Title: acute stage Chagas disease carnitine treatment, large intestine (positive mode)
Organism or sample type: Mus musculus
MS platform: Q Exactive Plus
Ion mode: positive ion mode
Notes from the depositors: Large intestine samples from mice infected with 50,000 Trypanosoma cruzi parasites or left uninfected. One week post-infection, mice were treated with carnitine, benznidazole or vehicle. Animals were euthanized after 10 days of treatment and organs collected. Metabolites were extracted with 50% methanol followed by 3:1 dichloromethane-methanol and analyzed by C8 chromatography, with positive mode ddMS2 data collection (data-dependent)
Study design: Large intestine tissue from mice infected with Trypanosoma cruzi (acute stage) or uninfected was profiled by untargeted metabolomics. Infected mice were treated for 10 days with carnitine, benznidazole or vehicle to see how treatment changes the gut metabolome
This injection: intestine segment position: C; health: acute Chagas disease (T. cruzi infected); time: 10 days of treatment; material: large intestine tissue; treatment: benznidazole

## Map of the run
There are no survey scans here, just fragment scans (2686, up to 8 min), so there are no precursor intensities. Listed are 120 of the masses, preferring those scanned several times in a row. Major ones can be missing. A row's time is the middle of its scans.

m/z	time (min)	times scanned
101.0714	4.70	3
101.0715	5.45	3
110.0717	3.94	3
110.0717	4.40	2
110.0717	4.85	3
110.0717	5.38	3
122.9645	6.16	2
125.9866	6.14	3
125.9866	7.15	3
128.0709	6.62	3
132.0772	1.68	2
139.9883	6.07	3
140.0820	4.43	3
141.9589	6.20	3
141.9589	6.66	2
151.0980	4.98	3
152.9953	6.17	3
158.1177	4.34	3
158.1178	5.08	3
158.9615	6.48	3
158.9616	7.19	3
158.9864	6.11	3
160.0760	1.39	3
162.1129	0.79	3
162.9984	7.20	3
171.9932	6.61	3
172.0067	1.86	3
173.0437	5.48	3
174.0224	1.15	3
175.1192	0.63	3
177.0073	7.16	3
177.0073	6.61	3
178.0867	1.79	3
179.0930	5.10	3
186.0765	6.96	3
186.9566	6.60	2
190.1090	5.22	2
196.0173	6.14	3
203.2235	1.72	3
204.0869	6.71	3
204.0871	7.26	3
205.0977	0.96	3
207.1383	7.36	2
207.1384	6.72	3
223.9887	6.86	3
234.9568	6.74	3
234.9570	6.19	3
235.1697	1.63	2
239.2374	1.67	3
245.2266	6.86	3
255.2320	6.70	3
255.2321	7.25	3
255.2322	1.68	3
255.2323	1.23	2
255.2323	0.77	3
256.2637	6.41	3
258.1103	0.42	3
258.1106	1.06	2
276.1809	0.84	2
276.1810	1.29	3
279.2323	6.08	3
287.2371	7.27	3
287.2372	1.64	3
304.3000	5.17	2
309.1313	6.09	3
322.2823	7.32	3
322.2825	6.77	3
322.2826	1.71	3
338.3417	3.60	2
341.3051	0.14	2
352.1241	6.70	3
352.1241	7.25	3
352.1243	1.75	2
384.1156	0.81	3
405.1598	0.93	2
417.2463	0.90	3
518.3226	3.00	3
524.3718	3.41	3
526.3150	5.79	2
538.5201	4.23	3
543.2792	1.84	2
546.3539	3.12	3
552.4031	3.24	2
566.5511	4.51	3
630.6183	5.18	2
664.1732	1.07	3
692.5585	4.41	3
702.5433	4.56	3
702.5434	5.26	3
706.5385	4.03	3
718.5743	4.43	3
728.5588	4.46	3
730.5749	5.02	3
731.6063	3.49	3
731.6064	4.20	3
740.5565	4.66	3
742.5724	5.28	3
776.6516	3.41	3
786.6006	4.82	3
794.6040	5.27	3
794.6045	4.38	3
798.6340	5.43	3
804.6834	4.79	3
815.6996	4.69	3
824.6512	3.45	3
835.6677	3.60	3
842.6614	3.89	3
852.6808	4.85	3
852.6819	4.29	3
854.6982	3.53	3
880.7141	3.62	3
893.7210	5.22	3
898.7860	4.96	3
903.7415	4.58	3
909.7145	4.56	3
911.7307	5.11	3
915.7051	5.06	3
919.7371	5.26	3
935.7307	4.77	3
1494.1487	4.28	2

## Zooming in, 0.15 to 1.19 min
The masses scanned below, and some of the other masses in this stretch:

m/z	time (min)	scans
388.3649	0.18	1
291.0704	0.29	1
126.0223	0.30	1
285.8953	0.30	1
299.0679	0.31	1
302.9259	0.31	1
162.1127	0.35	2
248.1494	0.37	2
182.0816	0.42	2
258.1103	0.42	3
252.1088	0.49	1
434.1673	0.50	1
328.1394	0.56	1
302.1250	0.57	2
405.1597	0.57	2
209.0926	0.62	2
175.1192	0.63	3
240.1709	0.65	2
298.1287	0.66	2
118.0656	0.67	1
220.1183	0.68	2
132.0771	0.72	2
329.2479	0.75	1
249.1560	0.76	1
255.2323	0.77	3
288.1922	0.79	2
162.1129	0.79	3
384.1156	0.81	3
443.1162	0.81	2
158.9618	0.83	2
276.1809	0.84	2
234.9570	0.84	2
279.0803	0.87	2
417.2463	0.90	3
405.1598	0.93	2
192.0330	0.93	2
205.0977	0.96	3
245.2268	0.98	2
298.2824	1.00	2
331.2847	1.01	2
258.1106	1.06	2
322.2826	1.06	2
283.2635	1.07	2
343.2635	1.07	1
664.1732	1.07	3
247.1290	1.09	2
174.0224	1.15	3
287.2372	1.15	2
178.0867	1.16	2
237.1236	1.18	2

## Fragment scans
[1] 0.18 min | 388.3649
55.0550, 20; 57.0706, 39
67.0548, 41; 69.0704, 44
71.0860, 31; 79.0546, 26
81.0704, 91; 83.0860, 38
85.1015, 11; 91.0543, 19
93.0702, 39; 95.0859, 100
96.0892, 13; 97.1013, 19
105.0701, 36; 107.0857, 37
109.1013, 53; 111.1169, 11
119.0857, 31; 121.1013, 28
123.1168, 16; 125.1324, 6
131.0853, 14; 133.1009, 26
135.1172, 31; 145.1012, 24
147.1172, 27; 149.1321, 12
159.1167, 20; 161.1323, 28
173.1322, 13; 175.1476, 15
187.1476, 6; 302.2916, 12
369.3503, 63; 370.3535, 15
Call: By mass alone: 173.1322 C13H17+, 161.1323 C12H17+, 159.1167 C12H15+, 149.1321 C11H17+, 147.1172 C11H15+, 145.1012 C11H13+, 135.1172 C10H15+, 133.1009 C10H13+, 131.0853 C10H11+, 125.1324 C9H17+, 123.1168 C9H15+, 121.1013 C9H13+, 119.0857 C9H11+, 111.1169 C8H15+, 109.1013 C8H13+, 107.0857 C8H11+, 105.0701 C8H9+, 97.1013 C7H13+, 95.0859 C7H11+, 93.0702 C7H9+, 91.0543 C7H7+, 85.1015 C6H13+, 83.0860 C6H11+, 81.0704 C6H9+, 79.0546 C6H7+, 71.0860 C5H11+, 69.0704 C5H9+, 67.0548 C5H7+, 57.0706 C4H9+, 55.0550 C4H7+. Often a marker: 91.0543 (benzyl or tropylium); isomers are possible. Formula: undetermined. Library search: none.

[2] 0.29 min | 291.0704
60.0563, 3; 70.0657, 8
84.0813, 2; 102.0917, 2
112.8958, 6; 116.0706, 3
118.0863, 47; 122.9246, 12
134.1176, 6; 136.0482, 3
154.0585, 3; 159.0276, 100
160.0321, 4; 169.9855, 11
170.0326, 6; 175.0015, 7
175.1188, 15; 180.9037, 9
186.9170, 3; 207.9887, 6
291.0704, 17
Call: [M+Na]+ of C10H12N4O5, probably Inosine, O=c1nc[nH]c2c1ncn2C1OC(CO)C(O)C1O. Confidence 0.80. Likely class: Purine nucleosides. This scan alone may not settle the call.
Candidates for C10H12N4O5 [M+Na]+, with the chance of each: Inosine, O=c1nc[nH]c2c1ncn2C1OC(CO)C(O)C1O: 0.80 | not listed: 0.20
Peak assignments: 70.0657 C4H8N+ | 159.0276 C5H4N4NaO+ loss of C5H8O4 | 170.0326 C7H5N3NaO+ loss of C3H7NO4 | 175.0015 C7H4NaO4+ loss of C3H8N4O | 291.0704 C10H12N4NaO5+ (precursor)

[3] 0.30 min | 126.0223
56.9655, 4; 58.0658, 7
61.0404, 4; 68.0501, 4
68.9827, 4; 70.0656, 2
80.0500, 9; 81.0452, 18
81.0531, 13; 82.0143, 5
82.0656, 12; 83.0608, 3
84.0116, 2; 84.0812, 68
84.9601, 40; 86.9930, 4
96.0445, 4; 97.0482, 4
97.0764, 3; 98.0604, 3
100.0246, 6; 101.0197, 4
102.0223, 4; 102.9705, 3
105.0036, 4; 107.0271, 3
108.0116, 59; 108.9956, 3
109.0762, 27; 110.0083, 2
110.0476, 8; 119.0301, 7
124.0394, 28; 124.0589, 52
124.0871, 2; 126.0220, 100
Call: Ion formula C2H8NO3S+; adduct and structure open. This scan alone may not settle the call. Some main peaks are unassigned, so the spectrum may be mixed.

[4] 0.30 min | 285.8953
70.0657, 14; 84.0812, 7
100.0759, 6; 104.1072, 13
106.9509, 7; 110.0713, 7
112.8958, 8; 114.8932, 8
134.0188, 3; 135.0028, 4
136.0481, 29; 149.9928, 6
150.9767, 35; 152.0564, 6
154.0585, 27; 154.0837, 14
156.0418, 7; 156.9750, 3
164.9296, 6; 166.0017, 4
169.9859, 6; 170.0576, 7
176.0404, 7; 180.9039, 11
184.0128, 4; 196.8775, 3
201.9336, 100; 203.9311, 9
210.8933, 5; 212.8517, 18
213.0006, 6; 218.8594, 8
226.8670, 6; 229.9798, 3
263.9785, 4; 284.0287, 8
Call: By mass alone: 84.0812 C5H10N+, 70.0657 C4H8N+. Formula: undetermined. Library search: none.

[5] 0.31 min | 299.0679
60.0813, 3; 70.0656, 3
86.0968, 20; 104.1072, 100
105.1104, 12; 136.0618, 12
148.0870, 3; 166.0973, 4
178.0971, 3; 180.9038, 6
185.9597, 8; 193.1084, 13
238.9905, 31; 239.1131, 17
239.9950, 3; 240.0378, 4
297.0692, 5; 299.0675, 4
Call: By mass alone: 86.0968 C5H12N+. Often a marker: 86.0968 (leucine or isoleucine immonium); isomers are possible. Formula: undetermined. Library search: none.

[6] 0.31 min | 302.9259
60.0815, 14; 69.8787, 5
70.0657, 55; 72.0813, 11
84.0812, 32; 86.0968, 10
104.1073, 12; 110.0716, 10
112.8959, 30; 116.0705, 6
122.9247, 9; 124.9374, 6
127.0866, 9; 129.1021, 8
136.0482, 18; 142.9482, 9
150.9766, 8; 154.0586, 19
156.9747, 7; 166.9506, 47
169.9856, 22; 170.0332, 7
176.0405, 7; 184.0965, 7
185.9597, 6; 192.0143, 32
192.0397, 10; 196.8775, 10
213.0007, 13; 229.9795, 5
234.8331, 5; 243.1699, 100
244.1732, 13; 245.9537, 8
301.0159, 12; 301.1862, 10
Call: By mass alone: 86.0968 C5H12N+, 84.0812 C5H10N+, 72.0813 C4H10N+, 70.0657 C4H8N+, 60.0815 C3H10N+. Often a marker: 84.0812 (lysine or pipecolate immonium), 70.0657 (proline immonium); isomers are possible. Formula: undetermined. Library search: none.

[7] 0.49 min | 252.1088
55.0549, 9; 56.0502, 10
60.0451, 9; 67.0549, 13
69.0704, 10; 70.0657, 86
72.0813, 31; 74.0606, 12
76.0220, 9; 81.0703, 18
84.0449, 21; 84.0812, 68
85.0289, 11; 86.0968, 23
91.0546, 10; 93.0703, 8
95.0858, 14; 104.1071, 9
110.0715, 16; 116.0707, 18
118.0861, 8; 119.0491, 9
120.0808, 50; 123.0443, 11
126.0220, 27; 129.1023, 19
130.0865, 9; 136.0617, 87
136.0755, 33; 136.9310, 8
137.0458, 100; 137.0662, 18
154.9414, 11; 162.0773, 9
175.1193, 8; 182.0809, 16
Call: Best ion formula, uncertain: C10H14N5O3+. This spectrum alone may not be enough to confirm it. Confidence 0.57.
Candidates for C10H13N5O3 [M+H]+, with the chance of each: Deoxyadenosine, Nc1ncnc2c1ncn2C1CC(O)C(CO)O1: 0.12 | 5'-deoxyadenosine, CC1OC(n2cnc3c(N)ncnc32)C(O)C1O: 0.06 | cordycepin, Nc1ncnc2c1ncn2C1OC(CO)CC1O: 0.05 | not listed: 0.77
Peak assignments: 55.0549 C4H7+ loss of C6H7N5O3 | 56.0502 C3H6N+ loss of C7H8N4O3 | 60.0451 C2H6NO+ loss of C8H8N4O2 | 67.0549 C5H7+ loss of C5H7N5O3 | 69.0704 C5H9+ loss of C5H5N5O3 | 70.0657 C4H8N+ loss of C6H6N4O3 | 72.0813 C4H10N+ loss of C6H4N4O3 | 74.0606 C3H8NO+ loss of C7H6N4O2 | 81.0703 C6H9+ loss of C4H5N5O3 | 84.0449 C4H6NO+ loss of C6H8N4O2 | 84.0812 C5H10N+ loss of C5H4N4O3 | 85.0289 C4H5O2+ loss of C6H9N5O | 91.0546 C7H7+ loss of C3H7N5O3 | 93.0703 C7H9+ loss of C3H5N5O3 | 95.0858 C7H11+ loss of C3H3N5O3 | 110.0715 C5H8N3+ loss of C5H6N2O3 | 116.0707 C5H10NO2+ loss of C5H4N4O | 120.0808 C8H10N+ loss of C2H4N4O3 | 123.0443 C7H7O2+ loss of C3H7N5O | 130.0865 C6H12NO2+ loss of C4H2N4O | 136.0617 C5H6N5+ loss of C5H8O3 | 136.0755 C8H10NO+ loss of C2H4N4O2 | 137.0458 C5H5N4O+ loss of C5H9NO2 | 162.0773 C7H8N5+ loss of C3H6O3

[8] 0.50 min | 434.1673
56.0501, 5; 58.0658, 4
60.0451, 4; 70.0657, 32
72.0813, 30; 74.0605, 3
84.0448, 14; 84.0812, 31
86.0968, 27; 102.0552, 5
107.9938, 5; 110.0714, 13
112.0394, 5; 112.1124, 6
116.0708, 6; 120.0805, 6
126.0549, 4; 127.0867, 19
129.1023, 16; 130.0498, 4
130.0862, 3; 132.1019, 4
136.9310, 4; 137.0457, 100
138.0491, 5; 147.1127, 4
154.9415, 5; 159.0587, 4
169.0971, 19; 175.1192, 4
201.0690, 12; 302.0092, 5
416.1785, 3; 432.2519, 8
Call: By mass alone: 120.0805 C8H10N+, 116.0708 C5H10NO2+, 112.1124 C7H14N+, 110.0714 C5H8N3+, 102.0552 C4H8NO2+, 86.0968 C5H12N+, 84.0812 C5H10N+, 84.0448 C4H6NO+, 72.0813 C4H10N+, 70.0657 C4H8N+, 56.0501 C3H6N+. Often a marker: 86.0968 (leucine or isoleucine immonium), 84.0812 (lysine or pipecolate immonium), 70.0657 (proline immonium); isomers are possible. Formula candidates: C19H24N5O7+ 0.28. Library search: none.

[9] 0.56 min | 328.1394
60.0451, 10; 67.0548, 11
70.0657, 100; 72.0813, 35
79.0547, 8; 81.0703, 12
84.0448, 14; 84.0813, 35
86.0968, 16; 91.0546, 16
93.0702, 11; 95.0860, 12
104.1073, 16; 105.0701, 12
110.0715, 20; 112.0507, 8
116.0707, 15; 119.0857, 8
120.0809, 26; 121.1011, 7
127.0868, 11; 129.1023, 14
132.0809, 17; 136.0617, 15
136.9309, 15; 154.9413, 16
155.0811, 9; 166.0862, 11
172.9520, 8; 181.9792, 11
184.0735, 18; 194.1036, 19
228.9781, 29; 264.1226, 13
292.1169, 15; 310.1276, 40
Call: Best ion formula, uncertain: C15H22NO7+. Confidence 0.67.
Peak assignments: 60.0451 C2H6NO+ | 67.0548 C5H7+ | 70.0657 C4H8N+ | 72.0813 C4H10N+ | 79.0547 C6H7+ | 81.0703 C6H9+ | 84.0448 C4H6NO+ | 84.0813 C5H10N+ | 86.0968 C5H12N+ | 91.0546 C7H7+ | 93.0702 C7H9+ | 95.0860 C7H11+ | 104.1073 C5H14NO+ | 105.0701 C8H9+ | 116.0707 C5H10NO2+ | 119.0857 C9H11+ | 120.0809 C8H10N+ | 121.1011 C9H13+ | 132.0809 C9H10N+ loss of C6H12O7 | 136.0617 C4H10NO4+ loss of C11H12O3 | 166.0862 C9H12NO2+ loss of C6H10O5 | 194.1036 C7H16NO5+ loss of C8H6O2 | 264.1226 C14H18NO4+ loss of CH2O2 + H2O

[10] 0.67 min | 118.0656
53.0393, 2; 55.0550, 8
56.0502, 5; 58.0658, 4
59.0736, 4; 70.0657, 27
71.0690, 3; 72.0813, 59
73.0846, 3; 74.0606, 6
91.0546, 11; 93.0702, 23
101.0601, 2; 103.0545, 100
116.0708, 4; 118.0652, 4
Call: Best ion formula, uncertain: C8H8N+. Possibly formed in the source.

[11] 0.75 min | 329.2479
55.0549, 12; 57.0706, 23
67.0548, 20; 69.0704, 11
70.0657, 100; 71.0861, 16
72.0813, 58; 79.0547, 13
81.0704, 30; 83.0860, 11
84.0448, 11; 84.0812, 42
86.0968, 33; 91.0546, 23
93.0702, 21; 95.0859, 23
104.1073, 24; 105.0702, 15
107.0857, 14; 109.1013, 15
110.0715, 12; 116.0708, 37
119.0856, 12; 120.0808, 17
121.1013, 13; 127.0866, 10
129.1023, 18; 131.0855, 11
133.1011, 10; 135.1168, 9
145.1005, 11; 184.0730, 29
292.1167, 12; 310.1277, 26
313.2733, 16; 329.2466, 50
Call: By mass alone: 135.1168 C10H15+, 133.1011 C10H13+, 131.0855 C10H11+, 121.1013 C9H13+, 120.0808 C8H10N+, 119.0856 C9H11+, 116.0708 C5H10NO2+, 110.0715 C5H8N3+, 109.1013 C8H13+, 107.0857 C8H11+, 105.0702 C8H9+, 104.1073 C5H14NO+, 95.0859 C7H11+, 93.0702 C7H9+, 91.0546 C7H7+, 86.0968 C5H12N+, 84.0812 C5H10N+, 84.0448 C4H6NO+, 83.0860 C6H11+, 81.0704 C6H9+, 79.0547 C6H7+, 72.0813 C4H10N+, 71.0861 C5H11+, 70.0657 C4H8N+, 69.0704 C5H9+, 67.0548 C5H7+, 57.0706 C4H9+, 55.0549 C4H7+. Often a marker: 120.0808 (phenylalanine immonium), 104.1073 (choline), 91.0546 (benzyl or tropylium); isomers are possible. Formula: undetermined. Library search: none.

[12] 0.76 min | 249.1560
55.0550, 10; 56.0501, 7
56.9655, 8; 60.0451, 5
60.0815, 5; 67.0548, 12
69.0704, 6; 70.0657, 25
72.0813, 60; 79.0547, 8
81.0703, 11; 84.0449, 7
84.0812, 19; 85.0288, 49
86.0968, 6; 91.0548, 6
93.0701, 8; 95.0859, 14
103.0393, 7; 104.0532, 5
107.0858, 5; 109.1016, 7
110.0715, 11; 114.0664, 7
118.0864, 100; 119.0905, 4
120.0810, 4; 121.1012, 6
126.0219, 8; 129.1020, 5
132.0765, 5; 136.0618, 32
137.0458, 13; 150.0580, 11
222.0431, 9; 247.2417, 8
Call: By mass alone: 121.1012 C9H13+, 118.0864 C5H12NO2+, 114.0664 C4H8N3O+, 109.1016 C8H13+, 95.0859 C7H11+, 93.0701 C7H9+, 86.0968 C5H12N+, 85.0288 C4H5O2+, 84.0812 C5H10N+, 84.0449 C4H6NO+, 81.0703 C6H9+, 79.0547 C6H7+, 72.0813 C4H10N+, 70.0657 C4H8N+, 69.0704 C5H9+, 67.0548 C5H7+, 60.0815 C3H10N+, 60.0451 C2H6NO+, 56.0501 C3H6N+. Often a marker: 85.0288 (the acylcarnitine marker), 84.0812 (lysine or pipecolate immonium), 70.0657 (proline immonium); isomers are possible. Formula candidates: C9H21N4O4+ 0.14. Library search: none.

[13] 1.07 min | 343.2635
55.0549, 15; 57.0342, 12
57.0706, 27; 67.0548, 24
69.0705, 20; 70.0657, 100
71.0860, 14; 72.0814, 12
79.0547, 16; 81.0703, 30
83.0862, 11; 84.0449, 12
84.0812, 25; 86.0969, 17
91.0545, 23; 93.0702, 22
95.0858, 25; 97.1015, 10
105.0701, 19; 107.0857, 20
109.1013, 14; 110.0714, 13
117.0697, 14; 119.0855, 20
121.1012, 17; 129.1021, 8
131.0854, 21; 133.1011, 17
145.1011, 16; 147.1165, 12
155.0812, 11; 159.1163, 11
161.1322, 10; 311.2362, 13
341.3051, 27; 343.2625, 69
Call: By mass alone: 161.1322 C12H17+, 147.1165 C11H15+, 145.1011 C11H13+, 133.1011 C10H13+, 131.0854 C10H11+, 121.1012 C9H13+, 119.0855 C9H11+, 117.0697 C9H9+, 110.0714 C5H8N3+, 109.1013 C8H13+, 107.0857 C8H11+, 105.0701 C8H9+, 97.1015 C7H13+, 95.0858 C7H11+, 93.0702 C7H9+, 91.0545 C7H7+, 86.0969 C5H12N+, 84.0812 C5H10N+, 84.0449 C4H6NO+, 83.0862 C6H11+, 81.0703 C6H9+, 79.0547 C6H7+, 72.0814 C4H10N+, 71.0860 C5H11+, 70.0657 C4H8N+, 69.0705 C5H9+, 67.0548 C5H7+, 57.0706 C4H9+, 57.0342 C3H5O+, 55.0549 C4H7+. Often a marker: 91.0545 (benzyl or tropylium), 86.0969 (leucine or isoleucine immonium), 84.0812 (lysine or pipecolate immonium); isomers are possible. Formula: undetermined. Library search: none.

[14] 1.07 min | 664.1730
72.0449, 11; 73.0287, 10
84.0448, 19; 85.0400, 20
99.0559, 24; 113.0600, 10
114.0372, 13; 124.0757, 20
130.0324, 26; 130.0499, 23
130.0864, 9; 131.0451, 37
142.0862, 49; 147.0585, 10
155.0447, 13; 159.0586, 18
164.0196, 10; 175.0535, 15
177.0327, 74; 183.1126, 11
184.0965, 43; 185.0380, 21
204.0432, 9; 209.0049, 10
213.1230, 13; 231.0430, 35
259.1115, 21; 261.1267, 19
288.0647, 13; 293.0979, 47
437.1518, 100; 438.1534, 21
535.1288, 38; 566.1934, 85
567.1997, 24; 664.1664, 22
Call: By mass alone: 130.0864 C6H12NO2+, 130.0499 C5H8NO3+, 113.0600 C6H9O2+, 99.0559 C4H7N2O+, 85.0400 C3H5N2O+, 84.0448 C4H6NO+, 73.0287 C3H5O2+, 72.0449 C3H6NO+. Often a marker: 84.0448 (glutamate or glutamine fragment); isomers are possible. Formula: undetermined. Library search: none.

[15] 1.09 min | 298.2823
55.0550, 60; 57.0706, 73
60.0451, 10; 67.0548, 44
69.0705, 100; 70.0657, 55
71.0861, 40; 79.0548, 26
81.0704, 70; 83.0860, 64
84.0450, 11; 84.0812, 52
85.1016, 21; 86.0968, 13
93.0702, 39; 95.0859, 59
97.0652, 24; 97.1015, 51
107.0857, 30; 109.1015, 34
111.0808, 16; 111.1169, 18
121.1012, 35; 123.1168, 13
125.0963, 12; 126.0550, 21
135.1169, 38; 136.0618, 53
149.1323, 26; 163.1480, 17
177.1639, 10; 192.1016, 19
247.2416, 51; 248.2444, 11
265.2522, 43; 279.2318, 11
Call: By mass alone: 97.1015 C7H13+, 97.0652 C6H9O+, 95.0859 C7H11+, 93.0702 C7H9+, 86.0968 C5H12N+, 85.1016 C6H13+, 84.0812 C5H10N+, 84.0450 C4H6NO+, 83.0860 C6H11+, 81.0704 C6H9+, 79.0548 C6H7+, 71.0861 C5H11+, 70.0657 C4H8N+, 69.0705 C5H9+, 67.0548 C5H7+, 60.0451 C2H6NO+, 57.0706 C4H9+, 55.0550 C4H7+. Often a marker: 84.0812 (lysine or pipecolate immonium), 70.0657 (proline immonium); isomers are possible. Formula: undetermined. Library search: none.

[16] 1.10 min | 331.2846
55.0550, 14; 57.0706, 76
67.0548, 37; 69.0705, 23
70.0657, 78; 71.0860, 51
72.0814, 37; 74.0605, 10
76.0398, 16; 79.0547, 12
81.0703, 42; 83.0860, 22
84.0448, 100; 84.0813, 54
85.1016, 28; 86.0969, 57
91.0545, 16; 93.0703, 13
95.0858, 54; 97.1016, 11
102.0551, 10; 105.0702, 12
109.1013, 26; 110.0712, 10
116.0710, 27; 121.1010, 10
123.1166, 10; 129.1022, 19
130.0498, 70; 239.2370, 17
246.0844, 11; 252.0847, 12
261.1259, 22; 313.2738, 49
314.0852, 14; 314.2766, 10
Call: Mass differences fit H2O to 313.2738. By mass alone: 130.0498 C5H8NO3+, 123.1166 C9H15+, 121.1010 C9H13+, 116.0710 C5H10NO2+, 110.0712 C5H8N3+, 109.1013 C8H13+, 105.0702 C8H9+, 102.0551 C4H8NO2+, 97.1016 C7H13+, 95.0858 C7H11+, 93.0703 C7H9+, 91.0545 C7H7+, 86.0969 C5H12N+, 85.1016 C6H13+, 84.0813 C5H10N+, 84.0448 C4H6NO+, 83.0860 C6H11+, 81.0703 C6H9+, 79.0547 C6H7+, 76.0398 C2H6NO2+, 74.0605 C3H8NO+, 72.0814 C4H10N+, 71.0860 C5H11+, 70.0657 C4H8N+, 69.0705 C5H9+, 67.0548 C5H7+, 57.0706 C4H9+, 55.0550 C4H7+. Often a marker: 91.0545 (benzyl or tropylium), 86.0969 (leucine or isoleucine immonium), 84.0813 (lysine or pipecolate immonium); isomers are possible. Formula: undetermined. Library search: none.

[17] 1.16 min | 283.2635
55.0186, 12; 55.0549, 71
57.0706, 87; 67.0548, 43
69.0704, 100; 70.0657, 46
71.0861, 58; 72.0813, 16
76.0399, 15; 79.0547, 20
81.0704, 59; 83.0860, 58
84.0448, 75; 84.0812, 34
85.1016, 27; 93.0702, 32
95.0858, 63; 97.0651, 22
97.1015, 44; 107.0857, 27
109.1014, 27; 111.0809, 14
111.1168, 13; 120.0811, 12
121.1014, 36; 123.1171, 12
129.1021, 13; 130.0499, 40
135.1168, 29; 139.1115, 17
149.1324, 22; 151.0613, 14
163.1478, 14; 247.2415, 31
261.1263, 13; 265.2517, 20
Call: By mass alone: 123.1171 C9H15+, 111.1168 C8H15+, 111.0809 C7H11O+, 109.1014 C8H13+, 97.1015 C7H13+, 97.0651 C6H9O+, 95.0858 C7H11+, 85.1016 C6H13+, 83.0860 C6H11+, 81.0704 C6H9+, 79.0547 C6H7+, 76.0399 C2H6NO2+, 72.0813 C4H10N+, 71.0861 C5H11+, 70.0657 C4H8N+, 69.0704 C5H9+, 67.0548 C5H7+, 57.0706 C4H9+, 55.0549 C4H7+, 55.0186 C3H3O+. Often a marker: 70.0657 (proline immonium); isomers are possible. Formula: undetermined. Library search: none.

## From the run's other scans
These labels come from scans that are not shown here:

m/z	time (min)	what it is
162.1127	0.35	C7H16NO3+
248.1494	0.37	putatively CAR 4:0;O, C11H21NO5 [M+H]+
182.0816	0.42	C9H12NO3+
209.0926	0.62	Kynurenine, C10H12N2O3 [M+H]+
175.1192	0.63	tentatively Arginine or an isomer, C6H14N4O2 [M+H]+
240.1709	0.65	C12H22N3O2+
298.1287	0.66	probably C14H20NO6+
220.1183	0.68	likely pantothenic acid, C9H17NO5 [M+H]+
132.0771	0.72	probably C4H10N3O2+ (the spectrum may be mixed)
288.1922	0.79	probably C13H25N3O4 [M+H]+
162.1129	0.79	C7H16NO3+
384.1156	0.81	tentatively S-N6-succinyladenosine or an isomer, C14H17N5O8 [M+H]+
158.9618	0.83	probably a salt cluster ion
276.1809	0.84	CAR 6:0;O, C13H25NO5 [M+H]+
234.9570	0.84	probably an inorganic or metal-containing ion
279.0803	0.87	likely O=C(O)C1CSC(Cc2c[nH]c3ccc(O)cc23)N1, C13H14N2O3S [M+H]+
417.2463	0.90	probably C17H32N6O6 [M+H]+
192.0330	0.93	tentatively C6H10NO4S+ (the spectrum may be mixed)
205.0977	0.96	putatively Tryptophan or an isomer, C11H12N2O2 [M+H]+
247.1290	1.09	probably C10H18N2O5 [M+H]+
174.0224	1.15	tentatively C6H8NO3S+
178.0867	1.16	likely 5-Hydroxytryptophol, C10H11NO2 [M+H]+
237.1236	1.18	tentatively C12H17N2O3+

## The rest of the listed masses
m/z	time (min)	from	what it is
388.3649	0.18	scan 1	unlabelled
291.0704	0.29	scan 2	likely Inosine, C10H12N4O5 [M+Na]+
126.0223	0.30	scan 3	probably C2H8NO3S+ (the spectrum may be mixed)
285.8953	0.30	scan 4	unlabelled
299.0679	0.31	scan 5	unlabelled
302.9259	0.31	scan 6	unlabelled
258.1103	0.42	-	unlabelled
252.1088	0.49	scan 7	tentatively C10H14N5O3+
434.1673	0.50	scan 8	unlabelled
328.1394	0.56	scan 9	tentatively C15H22NO7+
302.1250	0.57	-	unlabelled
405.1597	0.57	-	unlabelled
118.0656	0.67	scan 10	tentatively C8H8N+
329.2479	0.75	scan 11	unlabelled
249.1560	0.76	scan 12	unlabelled
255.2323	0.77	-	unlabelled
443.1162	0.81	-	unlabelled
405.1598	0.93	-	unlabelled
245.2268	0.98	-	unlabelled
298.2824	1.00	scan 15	unlabelled
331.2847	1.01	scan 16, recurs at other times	unlabelled (perhaps background, or a peak's tail)
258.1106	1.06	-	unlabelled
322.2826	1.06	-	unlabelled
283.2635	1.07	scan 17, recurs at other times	unlabelled (perhaps background, or a peak's tail)
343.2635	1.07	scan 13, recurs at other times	unlabelled (perhaps background, or a peak's tail)
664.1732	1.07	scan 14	unlabelled
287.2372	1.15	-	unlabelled